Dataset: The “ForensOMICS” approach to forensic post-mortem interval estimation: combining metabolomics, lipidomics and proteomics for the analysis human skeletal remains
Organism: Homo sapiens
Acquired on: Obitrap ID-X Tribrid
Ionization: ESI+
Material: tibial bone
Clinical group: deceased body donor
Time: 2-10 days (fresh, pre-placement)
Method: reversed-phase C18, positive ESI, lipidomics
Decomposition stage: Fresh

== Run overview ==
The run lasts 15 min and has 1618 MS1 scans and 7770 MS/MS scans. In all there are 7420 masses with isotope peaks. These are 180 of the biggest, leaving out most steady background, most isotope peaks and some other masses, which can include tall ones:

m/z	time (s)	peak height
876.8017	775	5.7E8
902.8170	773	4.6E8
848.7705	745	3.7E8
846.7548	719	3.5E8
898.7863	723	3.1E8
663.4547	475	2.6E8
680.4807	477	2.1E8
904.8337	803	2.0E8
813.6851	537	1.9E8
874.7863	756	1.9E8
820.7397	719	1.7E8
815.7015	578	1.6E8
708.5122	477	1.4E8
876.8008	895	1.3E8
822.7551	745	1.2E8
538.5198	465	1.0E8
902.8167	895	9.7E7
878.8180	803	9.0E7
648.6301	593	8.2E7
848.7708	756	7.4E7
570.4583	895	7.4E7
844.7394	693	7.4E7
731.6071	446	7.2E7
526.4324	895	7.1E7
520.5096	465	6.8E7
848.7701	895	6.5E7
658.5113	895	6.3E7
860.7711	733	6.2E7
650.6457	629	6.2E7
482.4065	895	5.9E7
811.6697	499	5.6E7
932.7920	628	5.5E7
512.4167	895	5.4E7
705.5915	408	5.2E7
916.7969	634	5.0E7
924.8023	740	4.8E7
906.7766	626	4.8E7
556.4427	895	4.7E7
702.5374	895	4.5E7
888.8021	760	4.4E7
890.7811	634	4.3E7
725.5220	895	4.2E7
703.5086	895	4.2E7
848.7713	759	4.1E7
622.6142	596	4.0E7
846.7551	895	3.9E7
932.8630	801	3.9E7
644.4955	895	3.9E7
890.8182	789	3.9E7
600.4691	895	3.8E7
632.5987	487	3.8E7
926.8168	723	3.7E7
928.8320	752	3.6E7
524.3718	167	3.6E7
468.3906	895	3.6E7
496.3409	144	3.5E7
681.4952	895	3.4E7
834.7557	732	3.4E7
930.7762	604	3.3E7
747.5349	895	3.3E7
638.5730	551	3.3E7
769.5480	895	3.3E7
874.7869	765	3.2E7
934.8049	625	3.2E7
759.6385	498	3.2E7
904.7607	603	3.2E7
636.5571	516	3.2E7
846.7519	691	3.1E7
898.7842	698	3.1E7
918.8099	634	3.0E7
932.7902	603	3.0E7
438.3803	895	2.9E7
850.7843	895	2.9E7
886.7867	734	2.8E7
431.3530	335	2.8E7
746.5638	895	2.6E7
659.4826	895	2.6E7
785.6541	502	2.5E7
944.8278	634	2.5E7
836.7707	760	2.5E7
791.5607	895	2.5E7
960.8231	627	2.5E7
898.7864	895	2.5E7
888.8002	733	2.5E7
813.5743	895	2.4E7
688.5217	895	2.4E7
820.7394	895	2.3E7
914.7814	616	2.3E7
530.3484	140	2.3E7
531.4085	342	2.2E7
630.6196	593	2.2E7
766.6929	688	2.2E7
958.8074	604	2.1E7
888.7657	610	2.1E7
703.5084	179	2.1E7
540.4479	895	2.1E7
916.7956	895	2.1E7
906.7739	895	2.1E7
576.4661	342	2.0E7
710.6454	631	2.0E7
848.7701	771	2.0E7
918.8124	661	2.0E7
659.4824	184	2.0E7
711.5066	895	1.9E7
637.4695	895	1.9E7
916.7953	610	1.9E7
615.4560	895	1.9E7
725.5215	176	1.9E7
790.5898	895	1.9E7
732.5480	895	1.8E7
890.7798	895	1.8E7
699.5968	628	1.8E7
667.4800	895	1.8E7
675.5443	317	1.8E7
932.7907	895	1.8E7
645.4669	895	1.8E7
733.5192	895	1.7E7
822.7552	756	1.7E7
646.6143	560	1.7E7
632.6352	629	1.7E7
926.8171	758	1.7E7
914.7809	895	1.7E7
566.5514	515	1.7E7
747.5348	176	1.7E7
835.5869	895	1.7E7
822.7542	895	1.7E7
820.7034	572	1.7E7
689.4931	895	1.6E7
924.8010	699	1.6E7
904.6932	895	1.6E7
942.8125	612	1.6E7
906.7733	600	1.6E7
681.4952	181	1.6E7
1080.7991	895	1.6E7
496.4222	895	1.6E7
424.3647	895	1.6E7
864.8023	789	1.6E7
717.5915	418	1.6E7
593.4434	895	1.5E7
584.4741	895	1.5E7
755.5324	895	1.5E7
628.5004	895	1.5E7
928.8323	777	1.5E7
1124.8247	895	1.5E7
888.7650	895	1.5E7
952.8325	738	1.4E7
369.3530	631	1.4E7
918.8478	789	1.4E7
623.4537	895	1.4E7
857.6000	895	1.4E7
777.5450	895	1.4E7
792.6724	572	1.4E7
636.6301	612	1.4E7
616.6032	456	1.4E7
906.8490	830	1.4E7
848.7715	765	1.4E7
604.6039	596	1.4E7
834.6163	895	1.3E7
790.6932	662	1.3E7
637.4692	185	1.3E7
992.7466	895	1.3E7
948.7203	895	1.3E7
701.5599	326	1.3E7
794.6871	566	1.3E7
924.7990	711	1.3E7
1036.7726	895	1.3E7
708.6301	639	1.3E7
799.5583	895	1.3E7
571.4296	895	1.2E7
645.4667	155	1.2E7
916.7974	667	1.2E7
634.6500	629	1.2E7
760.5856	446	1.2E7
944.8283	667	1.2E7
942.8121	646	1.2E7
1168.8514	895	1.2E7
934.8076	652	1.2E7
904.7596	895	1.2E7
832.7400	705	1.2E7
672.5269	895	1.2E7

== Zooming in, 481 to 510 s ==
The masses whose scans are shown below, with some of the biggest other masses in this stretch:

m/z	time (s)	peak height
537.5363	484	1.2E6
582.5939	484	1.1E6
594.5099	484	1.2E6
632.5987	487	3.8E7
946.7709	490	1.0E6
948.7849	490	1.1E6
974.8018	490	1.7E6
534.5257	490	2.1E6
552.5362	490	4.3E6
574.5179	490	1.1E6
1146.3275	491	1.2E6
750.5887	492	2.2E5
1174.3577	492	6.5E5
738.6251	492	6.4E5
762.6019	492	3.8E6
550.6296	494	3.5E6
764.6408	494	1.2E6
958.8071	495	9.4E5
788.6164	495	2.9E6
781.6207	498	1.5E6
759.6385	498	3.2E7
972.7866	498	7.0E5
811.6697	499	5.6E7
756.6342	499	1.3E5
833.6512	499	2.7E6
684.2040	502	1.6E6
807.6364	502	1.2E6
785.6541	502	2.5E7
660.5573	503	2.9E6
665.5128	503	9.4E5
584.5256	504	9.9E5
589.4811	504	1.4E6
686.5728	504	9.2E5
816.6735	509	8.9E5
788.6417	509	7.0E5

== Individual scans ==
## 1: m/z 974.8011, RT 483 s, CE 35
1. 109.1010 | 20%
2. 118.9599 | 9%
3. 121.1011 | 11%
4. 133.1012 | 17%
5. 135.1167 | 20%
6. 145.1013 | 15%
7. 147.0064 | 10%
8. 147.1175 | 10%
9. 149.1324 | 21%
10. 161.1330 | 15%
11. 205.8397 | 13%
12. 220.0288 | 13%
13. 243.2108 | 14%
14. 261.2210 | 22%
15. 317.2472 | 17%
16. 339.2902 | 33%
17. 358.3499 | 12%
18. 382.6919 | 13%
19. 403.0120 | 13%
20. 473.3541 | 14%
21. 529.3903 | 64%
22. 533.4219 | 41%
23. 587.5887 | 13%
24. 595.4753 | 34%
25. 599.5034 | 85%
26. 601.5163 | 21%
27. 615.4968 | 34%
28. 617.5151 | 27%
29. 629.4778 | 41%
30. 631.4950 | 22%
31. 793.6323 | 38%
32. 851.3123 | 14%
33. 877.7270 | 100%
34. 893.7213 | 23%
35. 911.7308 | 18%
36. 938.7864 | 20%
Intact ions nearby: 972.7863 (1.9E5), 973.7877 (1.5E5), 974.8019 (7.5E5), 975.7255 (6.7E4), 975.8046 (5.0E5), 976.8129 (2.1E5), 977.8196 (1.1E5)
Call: Low-mass fragments fit 161.1330 C12H17+, 149.1324 C11H17+, 145.1013 C11H13+, 135.1167 C10H15+, 121.1011 C9H13+, 109.1010 C8H13+.

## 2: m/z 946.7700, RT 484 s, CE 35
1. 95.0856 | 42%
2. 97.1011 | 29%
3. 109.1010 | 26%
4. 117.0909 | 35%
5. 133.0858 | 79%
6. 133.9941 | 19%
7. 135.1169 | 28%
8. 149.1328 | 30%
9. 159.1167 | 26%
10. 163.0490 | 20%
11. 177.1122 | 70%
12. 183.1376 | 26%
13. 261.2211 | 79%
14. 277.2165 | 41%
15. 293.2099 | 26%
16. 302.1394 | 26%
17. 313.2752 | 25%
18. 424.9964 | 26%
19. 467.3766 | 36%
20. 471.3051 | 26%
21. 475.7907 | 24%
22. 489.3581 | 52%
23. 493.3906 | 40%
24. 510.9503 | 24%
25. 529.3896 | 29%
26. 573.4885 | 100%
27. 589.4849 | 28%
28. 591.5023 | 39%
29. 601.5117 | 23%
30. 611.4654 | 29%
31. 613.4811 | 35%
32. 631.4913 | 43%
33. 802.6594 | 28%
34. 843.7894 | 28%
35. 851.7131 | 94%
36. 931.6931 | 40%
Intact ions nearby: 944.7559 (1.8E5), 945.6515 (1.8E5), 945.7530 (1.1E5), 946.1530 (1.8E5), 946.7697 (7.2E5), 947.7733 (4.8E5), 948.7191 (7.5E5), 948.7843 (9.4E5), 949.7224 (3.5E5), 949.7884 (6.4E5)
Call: Tentative composition C57H104NO9+. This scan alone may not settle the call. Confidence 0.70.
Peak assignments:
95.0856 = C7H11+
97.1011 = C7H13+
109.1010 = C8H13+
117.0909 = C6H13O2+
135.1169 = C10H15+
149.1328 = C11H17+
159.1167 = C12H15+
183.1376 = C11H19O2+
261.2211 = C18H29O+
277.2165 = C18H29O2+
302.1394 = C17H20NO4+
313.2752 = C22H35N+•
467.3766 = C31H49NO2+•
471.3051 = C36H39+
489.3581 = C30H49O5+
529.3896 = C33H53O5+
573.4885 = C37H65O4+
613.4811 = C39H65O5+
631.4913 = C39H67O6+
851.7131 = C55H95O6+

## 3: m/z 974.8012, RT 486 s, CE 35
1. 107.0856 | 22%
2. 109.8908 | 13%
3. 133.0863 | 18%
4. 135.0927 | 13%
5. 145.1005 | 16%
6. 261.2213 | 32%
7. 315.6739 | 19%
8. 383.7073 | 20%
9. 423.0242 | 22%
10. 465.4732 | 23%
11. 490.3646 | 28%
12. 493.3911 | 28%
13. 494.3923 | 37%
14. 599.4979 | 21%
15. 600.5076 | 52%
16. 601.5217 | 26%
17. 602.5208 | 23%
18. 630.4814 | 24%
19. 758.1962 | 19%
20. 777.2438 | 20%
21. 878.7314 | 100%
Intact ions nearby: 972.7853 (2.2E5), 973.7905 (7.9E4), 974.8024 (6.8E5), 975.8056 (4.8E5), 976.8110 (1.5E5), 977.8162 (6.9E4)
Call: Low-mass fragments fit 107.0856 C8H11+.

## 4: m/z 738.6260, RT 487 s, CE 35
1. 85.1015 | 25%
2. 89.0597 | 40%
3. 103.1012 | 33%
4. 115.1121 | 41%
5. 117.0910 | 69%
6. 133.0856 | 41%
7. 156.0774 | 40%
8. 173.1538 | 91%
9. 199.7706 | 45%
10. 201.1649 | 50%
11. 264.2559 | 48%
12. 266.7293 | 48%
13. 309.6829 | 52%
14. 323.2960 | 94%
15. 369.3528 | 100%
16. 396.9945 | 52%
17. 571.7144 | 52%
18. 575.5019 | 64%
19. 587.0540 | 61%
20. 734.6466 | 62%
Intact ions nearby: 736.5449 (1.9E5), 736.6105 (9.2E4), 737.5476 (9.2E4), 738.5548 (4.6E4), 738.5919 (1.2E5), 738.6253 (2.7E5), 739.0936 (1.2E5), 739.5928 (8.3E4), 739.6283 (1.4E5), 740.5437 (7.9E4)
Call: Tentative composition C44H84NO7+. This scan alone may not settle the call. The spectrum may be mixed.

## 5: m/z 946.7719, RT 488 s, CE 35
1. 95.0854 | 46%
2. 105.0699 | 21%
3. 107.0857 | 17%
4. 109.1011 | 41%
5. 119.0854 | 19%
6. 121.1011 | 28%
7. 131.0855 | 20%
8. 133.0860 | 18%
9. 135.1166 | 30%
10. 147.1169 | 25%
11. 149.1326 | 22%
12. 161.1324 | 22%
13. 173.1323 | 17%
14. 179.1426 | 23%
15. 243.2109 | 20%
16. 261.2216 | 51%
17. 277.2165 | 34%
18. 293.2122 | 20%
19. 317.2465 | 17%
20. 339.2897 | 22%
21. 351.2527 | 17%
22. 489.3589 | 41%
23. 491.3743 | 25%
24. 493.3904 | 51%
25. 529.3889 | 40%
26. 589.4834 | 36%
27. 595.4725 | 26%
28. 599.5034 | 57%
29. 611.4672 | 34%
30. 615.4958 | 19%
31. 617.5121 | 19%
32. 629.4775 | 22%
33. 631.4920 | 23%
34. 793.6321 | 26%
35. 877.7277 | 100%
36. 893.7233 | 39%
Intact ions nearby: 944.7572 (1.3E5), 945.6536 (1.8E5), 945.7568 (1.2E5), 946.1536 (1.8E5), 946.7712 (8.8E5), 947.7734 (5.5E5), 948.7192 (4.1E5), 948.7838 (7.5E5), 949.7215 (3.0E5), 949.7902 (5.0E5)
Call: Tentative composition C57H104NO9+. Confidence 0.72.
Peak assignments:
95.0854 = C7H11+
105.0699 = C8H9+
107.0857 = C8H11+
109.1011 = C8H13+
119.0854 = C9H11+
121.1011 = C9H13+
131.0855 = C10H11+
135.1166 = C10H15+
147.1169 = C11H15+
149.1326 = C11H17+
161.1324 = C12H17+
173.1323 = C13H17+
179.1426 = C12H19O+
243.2109 = C18H27+
261.2216 = C18H29O+
277.2165 = C18H29O2+
317.2465 = C21H33O2+
339.2897 = C21H39O3+
351.2527 = C21H35O4+
489.3589 = C30H49O5+
491.3743 = C30H51O5+
493.3904 = C30H53O5+
529.3889 = C33H53O5+
589.4834 = C37H65O5+
599.5034 = C39H67O4+
617.5121 = C39H69O5+
629.4775 = C39H65O6+
631.4920 = C39H67O6+
893.7233 = C57H97O7+ loss of 2 H2O + NH3

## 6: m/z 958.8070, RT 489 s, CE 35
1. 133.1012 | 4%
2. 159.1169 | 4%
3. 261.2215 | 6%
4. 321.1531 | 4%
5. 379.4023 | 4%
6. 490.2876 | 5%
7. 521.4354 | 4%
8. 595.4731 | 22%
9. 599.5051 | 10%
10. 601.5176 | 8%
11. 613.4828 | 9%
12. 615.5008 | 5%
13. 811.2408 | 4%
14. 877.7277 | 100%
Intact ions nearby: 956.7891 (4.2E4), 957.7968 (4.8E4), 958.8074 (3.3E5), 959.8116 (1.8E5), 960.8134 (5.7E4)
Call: Tentative composition C59H108NO8+. Confidence 0.66.
Peak assignments:
159.1169 = C12H15+
261.2215 = C18H29O+
321.1531 = C14H25O8+
599.5051 = C39H67O4+
601.5176 = C39H69O4+
613.4828 = C39H65O5+
877.7277 = C57H97O6+

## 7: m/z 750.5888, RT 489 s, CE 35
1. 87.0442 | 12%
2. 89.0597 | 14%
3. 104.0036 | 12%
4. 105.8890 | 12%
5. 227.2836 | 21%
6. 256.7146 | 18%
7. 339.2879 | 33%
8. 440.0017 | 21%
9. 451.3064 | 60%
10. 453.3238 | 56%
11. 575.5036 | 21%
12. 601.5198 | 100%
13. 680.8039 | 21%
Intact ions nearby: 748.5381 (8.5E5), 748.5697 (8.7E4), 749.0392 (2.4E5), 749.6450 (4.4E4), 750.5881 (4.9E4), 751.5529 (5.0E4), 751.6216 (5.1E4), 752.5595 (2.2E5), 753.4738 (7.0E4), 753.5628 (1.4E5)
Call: Tentative composition C44H80NO8+. Confidence 0.56.
Peak assignments:
87.0442 = C4H7O2+
451.3064 = C26H43O6+
575.5036 = C37H67O4+ loss of C7H13NO4
601.5198 = C39H69O4+ loss of C5H11NO4

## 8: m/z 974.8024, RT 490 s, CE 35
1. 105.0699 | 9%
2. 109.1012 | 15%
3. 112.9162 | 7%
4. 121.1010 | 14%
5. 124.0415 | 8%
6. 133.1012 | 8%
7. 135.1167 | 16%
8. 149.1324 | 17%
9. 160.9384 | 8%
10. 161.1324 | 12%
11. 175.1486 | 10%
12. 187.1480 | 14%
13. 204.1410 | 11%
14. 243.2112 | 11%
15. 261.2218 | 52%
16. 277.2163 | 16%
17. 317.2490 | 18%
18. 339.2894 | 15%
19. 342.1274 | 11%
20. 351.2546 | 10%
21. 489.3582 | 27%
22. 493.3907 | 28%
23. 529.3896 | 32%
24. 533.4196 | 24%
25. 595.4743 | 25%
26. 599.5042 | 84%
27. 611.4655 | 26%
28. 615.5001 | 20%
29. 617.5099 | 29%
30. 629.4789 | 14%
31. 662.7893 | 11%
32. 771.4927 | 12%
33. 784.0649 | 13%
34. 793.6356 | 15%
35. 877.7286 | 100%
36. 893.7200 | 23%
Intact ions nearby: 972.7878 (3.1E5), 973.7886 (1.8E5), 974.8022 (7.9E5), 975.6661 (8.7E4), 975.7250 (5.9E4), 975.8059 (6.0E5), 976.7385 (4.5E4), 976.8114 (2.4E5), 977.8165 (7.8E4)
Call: Low-mass fragments fit 161.1324 C12H17+, 149.1324 C11H17+, 135.1167 C10H15+, 121.1010 C9H13+, 109.1012 C8H13+, 105.0699 C8H9+.

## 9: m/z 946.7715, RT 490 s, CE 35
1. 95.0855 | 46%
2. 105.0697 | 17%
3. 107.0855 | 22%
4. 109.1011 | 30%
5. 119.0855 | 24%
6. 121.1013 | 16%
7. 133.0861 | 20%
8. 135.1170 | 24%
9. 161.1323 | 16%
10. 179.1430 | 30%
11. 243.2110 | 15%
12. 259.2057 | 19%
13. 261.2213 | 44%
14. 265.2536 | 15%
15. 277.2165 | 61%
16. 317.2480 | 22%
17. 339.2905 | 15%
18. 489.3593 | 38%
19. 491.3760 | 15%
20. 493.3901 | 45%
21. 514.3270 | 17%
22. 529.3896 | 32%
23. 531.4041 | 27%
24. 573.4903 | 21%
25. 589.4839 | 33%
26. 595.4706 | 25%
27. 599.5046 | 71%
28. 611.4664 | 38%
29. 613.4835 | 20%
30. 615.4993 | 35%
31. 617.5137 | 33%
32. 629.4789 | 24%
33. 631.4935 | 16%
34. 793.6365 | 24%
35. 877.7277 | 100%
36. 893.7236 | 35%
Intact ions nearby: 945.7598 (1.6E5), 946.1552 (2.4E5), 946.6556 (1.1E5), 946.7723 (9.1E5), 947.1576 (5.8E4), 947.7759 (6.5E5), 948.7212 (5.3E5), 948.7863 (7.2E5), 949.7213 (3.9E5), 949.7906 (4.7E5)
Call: Tentative composition C57H104NO9+. Confidence 0.72.
Peak assignments:
95.0855 = C7H11+
105.0697 = C8H9+
107.0855 = C8H11+
109.1011 = C8H13+
119.0855 = C9H11+
121.1013 = C9H13+
135.1170 = C10H15+
161.1323 = C12H17+
179.1430 = C12H19O+
243.2110 = C18H27+
259.2057 = C18H27O+
261.2213 = C18H29O+
277.2165 = C18H29O2+
317.2480 = C21H33O2+
339.2905 = C21H39O3+
491.3760 = C33H49NO2+•
493.3901 = C30H53O5+
514.3270 = C31H46O6+•
529.3896 = C33H53O5+
531.4041 = C33H55O5+
589.4839 = C37H65O5+
599.5046 = C39H67O4+
613.4835 = C39H65O5+
615.4993 = C39H67O5+
617.5137 = C39H69O5+
629.4789 = C39H65O6+
631.4935 = C39H67O6+
893.7236 = C57H97O7+ loss of 2 H2O + NH3

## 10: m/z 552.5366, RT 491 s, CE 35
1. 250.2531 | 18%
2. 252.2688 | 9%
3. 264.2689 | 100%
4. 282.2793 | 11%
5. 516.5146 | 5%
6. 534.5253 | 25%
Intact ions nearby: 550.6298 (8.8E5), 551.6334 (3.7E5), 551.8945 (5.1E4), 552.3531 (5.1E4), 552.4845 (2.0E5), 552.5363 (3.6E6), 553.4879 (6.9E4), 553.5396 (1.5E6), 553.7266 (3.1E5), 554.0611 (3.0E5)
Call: ceramide; Cer 18:1;O2/17:0; C35H69NO3; [M+H]+.
Peak assignments:
250.2531 = C17H32N+
252.2688 = C17H34N+
264.2689 = C18H34N+
282.2793 = C18H36NO+
516.5146 = C35H66NO+ loss of 2 H2O
534.5253 = C35H68NO2+ loss of H2O

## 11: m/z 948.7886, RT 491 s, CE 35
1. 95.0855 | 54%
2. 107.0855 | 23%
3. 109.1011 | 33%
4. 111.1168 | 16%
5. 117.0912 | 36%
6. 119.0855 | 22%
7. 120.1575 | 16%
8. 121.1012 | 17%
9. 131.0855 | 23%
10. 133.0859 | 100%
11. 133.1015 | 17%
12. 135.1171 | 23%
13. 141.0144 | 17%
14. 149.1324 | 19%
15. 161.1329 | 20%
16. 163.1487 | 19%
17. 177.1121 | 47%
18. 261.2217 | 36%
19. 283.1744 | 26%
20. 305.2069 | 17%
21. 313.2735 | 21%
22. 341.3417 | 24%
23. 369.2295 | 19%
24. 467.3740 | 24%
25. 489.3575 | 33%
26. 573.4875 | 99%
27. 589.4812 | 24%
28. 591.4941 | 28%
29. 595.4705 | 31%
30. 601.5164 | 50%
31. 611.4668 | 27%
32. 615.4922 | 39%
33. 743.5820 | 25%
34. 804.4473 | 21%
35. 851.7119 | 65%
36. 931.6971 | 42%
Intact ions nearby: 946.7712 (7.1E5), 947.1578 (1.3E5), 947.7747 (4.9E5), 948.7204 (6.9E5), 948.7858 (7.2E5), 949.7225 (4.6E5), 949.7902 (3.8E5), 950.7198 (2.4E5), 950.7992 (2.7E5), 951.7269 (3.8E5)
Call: Low-mass fragments fit 163.1487 C12H19+, 161.1329 C12H17+, 149.1324 C11H17+, 135.1171 C10H15+, 131.0855 C10H11+, 121.1012 C9H13+, 119.0855 C9H11+, 117.0912 C6H13O2+, 111.1168 C8H15+, 109.1011 C8H13+, 107.0855 C8H11+, 95.0855 C7H11+.

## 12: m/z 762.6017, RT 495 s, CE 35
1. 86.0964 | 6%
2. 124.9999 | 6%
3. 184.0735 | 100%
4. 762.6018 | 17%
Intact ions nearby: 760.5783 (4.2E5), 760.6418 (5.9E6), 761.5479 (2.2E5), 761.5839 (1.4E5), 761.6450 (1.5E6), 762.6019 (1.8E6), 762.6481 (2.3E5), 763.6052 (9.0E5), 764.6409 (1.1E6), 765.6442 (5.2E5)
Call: Lipid: PC 34:0 (C42H84NO8P, [M+H]+). Only the total of carbons and double bonds is known.
Peak assignments:
86.0964 = C5H12N+
124.9999 = C2H6O4P+
184.0735 = C5H15NO4P+
762.6018 = C42H85NO8P+ (precursor)

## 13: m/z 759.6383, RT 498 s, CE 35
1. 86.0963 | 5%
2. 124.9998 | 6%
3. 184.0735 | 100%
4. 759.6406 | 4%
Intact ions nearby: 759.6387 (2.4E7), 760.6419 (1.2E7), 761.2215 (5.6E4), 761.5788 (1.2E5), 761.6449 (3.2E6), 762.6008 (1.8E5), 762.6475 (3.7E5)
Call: C43H88N2O6P+; most likely C43H87N2O6P as [M+H]+. No structure assigned. Confidence 0.97. Likely class: Sphingolipids.
Peak assignments:
86.0963 = C5H12N+
124.9998 = C2H6O4P+
184.0735 = C5H15NO4P+
759.6406 = C43H88N2O6P+ (precursor)

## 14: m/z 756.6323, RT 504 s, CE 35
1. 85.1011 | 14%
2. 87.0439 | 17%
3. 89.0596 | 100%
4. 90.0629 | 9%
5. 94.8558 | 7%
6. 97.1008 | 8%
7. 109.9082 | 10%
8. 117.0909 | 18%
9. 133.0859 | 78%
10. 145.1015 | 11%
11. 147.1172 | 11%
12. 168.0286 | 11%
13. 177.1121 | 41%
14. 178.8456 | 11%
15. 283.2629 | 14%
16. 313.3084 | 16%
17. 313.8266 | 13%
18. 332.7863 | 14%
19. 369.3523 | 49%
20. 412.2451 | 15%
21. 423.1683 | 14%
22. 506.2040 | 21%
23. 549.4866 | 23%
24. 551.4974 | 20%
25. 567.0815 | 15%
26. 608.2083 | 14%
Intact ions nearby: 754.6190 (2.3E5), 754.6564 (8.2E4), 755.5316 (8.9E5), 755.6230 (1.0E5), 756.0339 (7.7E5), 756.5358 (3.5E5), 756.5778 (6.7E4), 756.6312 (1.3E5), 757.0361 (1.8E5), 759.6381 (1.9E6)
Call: Probably HexCer 38:1;O2, C44H85NO8, as [M+H]+. This scan alone may not settle the call. Confidence 0.75. The spectrum may be mixed.
Peak assignments:
85.1011 = C6H13+
87.0439 = C4H7O2+
97.1008 = C7H13+
117.0909 = C6H13O2+
145.1015 = C11H13+
147.1172 = C11H15+
168.0286 = C7H6NO4+
283.2629 = C18H35O2+
369.3523 = C27H45+
412.2451 = C22H36O7+•
549.4866 = C35H65O4+

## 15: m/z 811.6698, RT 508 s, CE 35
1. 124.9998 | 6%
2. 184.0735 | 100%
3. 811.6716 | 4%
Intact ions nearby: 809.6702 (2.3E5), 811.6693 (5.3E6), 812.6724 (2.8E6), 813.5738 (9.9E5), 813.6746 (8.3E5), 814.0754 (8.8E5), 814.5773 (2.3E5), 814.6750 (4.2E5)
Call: C47H92N2O6P+; most likely C47H91N2O6P as [M+H]+. No structure assigned. Confidence 0.90. Likely class: Sphingolipids.
Peak assignments:
124.9998 = C2H6O4P+
184.0735 = C5H15NO4P+
811.6716 = C47H92N2O6P+ (precursor)

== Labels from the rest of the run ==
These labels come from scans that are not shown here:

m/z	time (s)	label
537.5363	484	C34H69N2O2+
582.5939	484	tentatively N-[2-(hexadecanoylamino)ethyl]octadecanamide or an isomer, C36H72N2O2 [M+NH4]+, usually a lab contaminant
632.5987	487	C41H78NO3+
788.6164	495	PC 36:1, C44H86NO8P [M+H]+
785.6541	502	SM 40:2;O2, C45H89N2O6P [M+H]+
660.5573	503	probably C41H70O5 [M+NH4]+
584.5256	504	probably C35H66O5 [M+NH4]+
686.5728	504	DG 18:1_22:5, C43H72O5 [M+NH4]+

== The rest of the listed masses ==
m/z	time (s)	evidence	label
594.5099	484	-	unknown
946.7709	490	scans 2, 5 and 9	tentatively C57H104NO9+
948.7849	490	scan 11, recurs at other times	unknown (perhaps background, or a peak's tail)
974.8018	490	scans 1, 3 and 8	unknown
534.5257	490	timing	probably [M+H-H2O]+ of the molecule that gives 552.5362 (Cer 18:1;O2/17:0)
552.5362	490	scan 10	Cer 18:1;O2/17:0, C35H69NO3 [M+H]+
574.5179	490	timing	probably [M+Na]+ of the molecule that gives 552.5362 (Cer 18:1;O2/17:0)
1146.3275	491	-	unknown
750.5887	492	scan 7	tentatively C44H80NO8+
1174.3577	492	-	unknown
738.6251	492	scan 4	tentatively C44H84NO7+ (the spectrum may be mixed)
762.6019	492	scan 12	PC 34:0, C42H84NO8P [M+H]+
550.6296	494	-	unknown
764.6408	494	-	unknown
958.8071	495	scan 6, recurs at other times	tentatively C59H108NO8+ (perhaps background, or a peak's tail)
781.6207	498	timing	probably [M+Na]+ of the molecule that gives 759.6385 (C43H87N2O6P)
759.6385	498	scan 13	probably C43H87N2O6P [M+H]+
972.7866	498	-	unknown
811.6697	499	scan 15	probably C47H91N2O6P [M+H]+
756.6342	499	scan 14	likely HexCer 38:1;O2, C44H85NO8 [M+H]+ (the spectrum may be mixed)
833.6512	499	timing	probably [M+Na]+ of the molecule that gives 811.6697 (C47H91N2O6P)
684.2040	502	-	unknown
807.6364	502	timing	probably [M+Na]+ of the molecule that gives 785.6541 (SM 40:2;O2)
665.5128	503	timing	probably [M+Na]+ of the molecule that gives 660.5573 (C41H70O5)
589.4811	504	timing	probably [M+Na]+ of the molecule that gives 584.5256 (C35H66O5)
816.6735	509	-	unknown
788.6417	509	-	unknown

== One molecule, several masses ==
- At 490 s, 3 masses probably come from one molecule, Cer 18:1;O2/17:0 (C35H69NO3): 552.5362 [M+H]+, 574.5179 [M+Na]+ and 534.5257 [M+H-H2O]+.
- At 498 s, 2 masses probably come from one molecule, C43H87N2O6P: 759.6385 [M+H]+ and 781.6207 [M+Na]+.
- At 499 s, 2 masses probably come from one molecule, C47H91N2O6P: 811.6697 [M+H]+ and 833.6512 [M+Na]+.
- At 502 s, 2 masses probably come from one molecule, SM 40:2;O2 (C45H89N2O6P): 785.6541 [M+H]+ and 807.6364 [M+Na]+.
- At 503 s, 2 masses probably come from one molecule, C41H70O5: 660.5573 [M+NH4]+ and 665.5128 [M+Na]+.
- At 504 s, 2 masses probably come from one molecule, C35H66O5: 584.5256 [M+NH4]+ and 589.4811 [M+Na]+.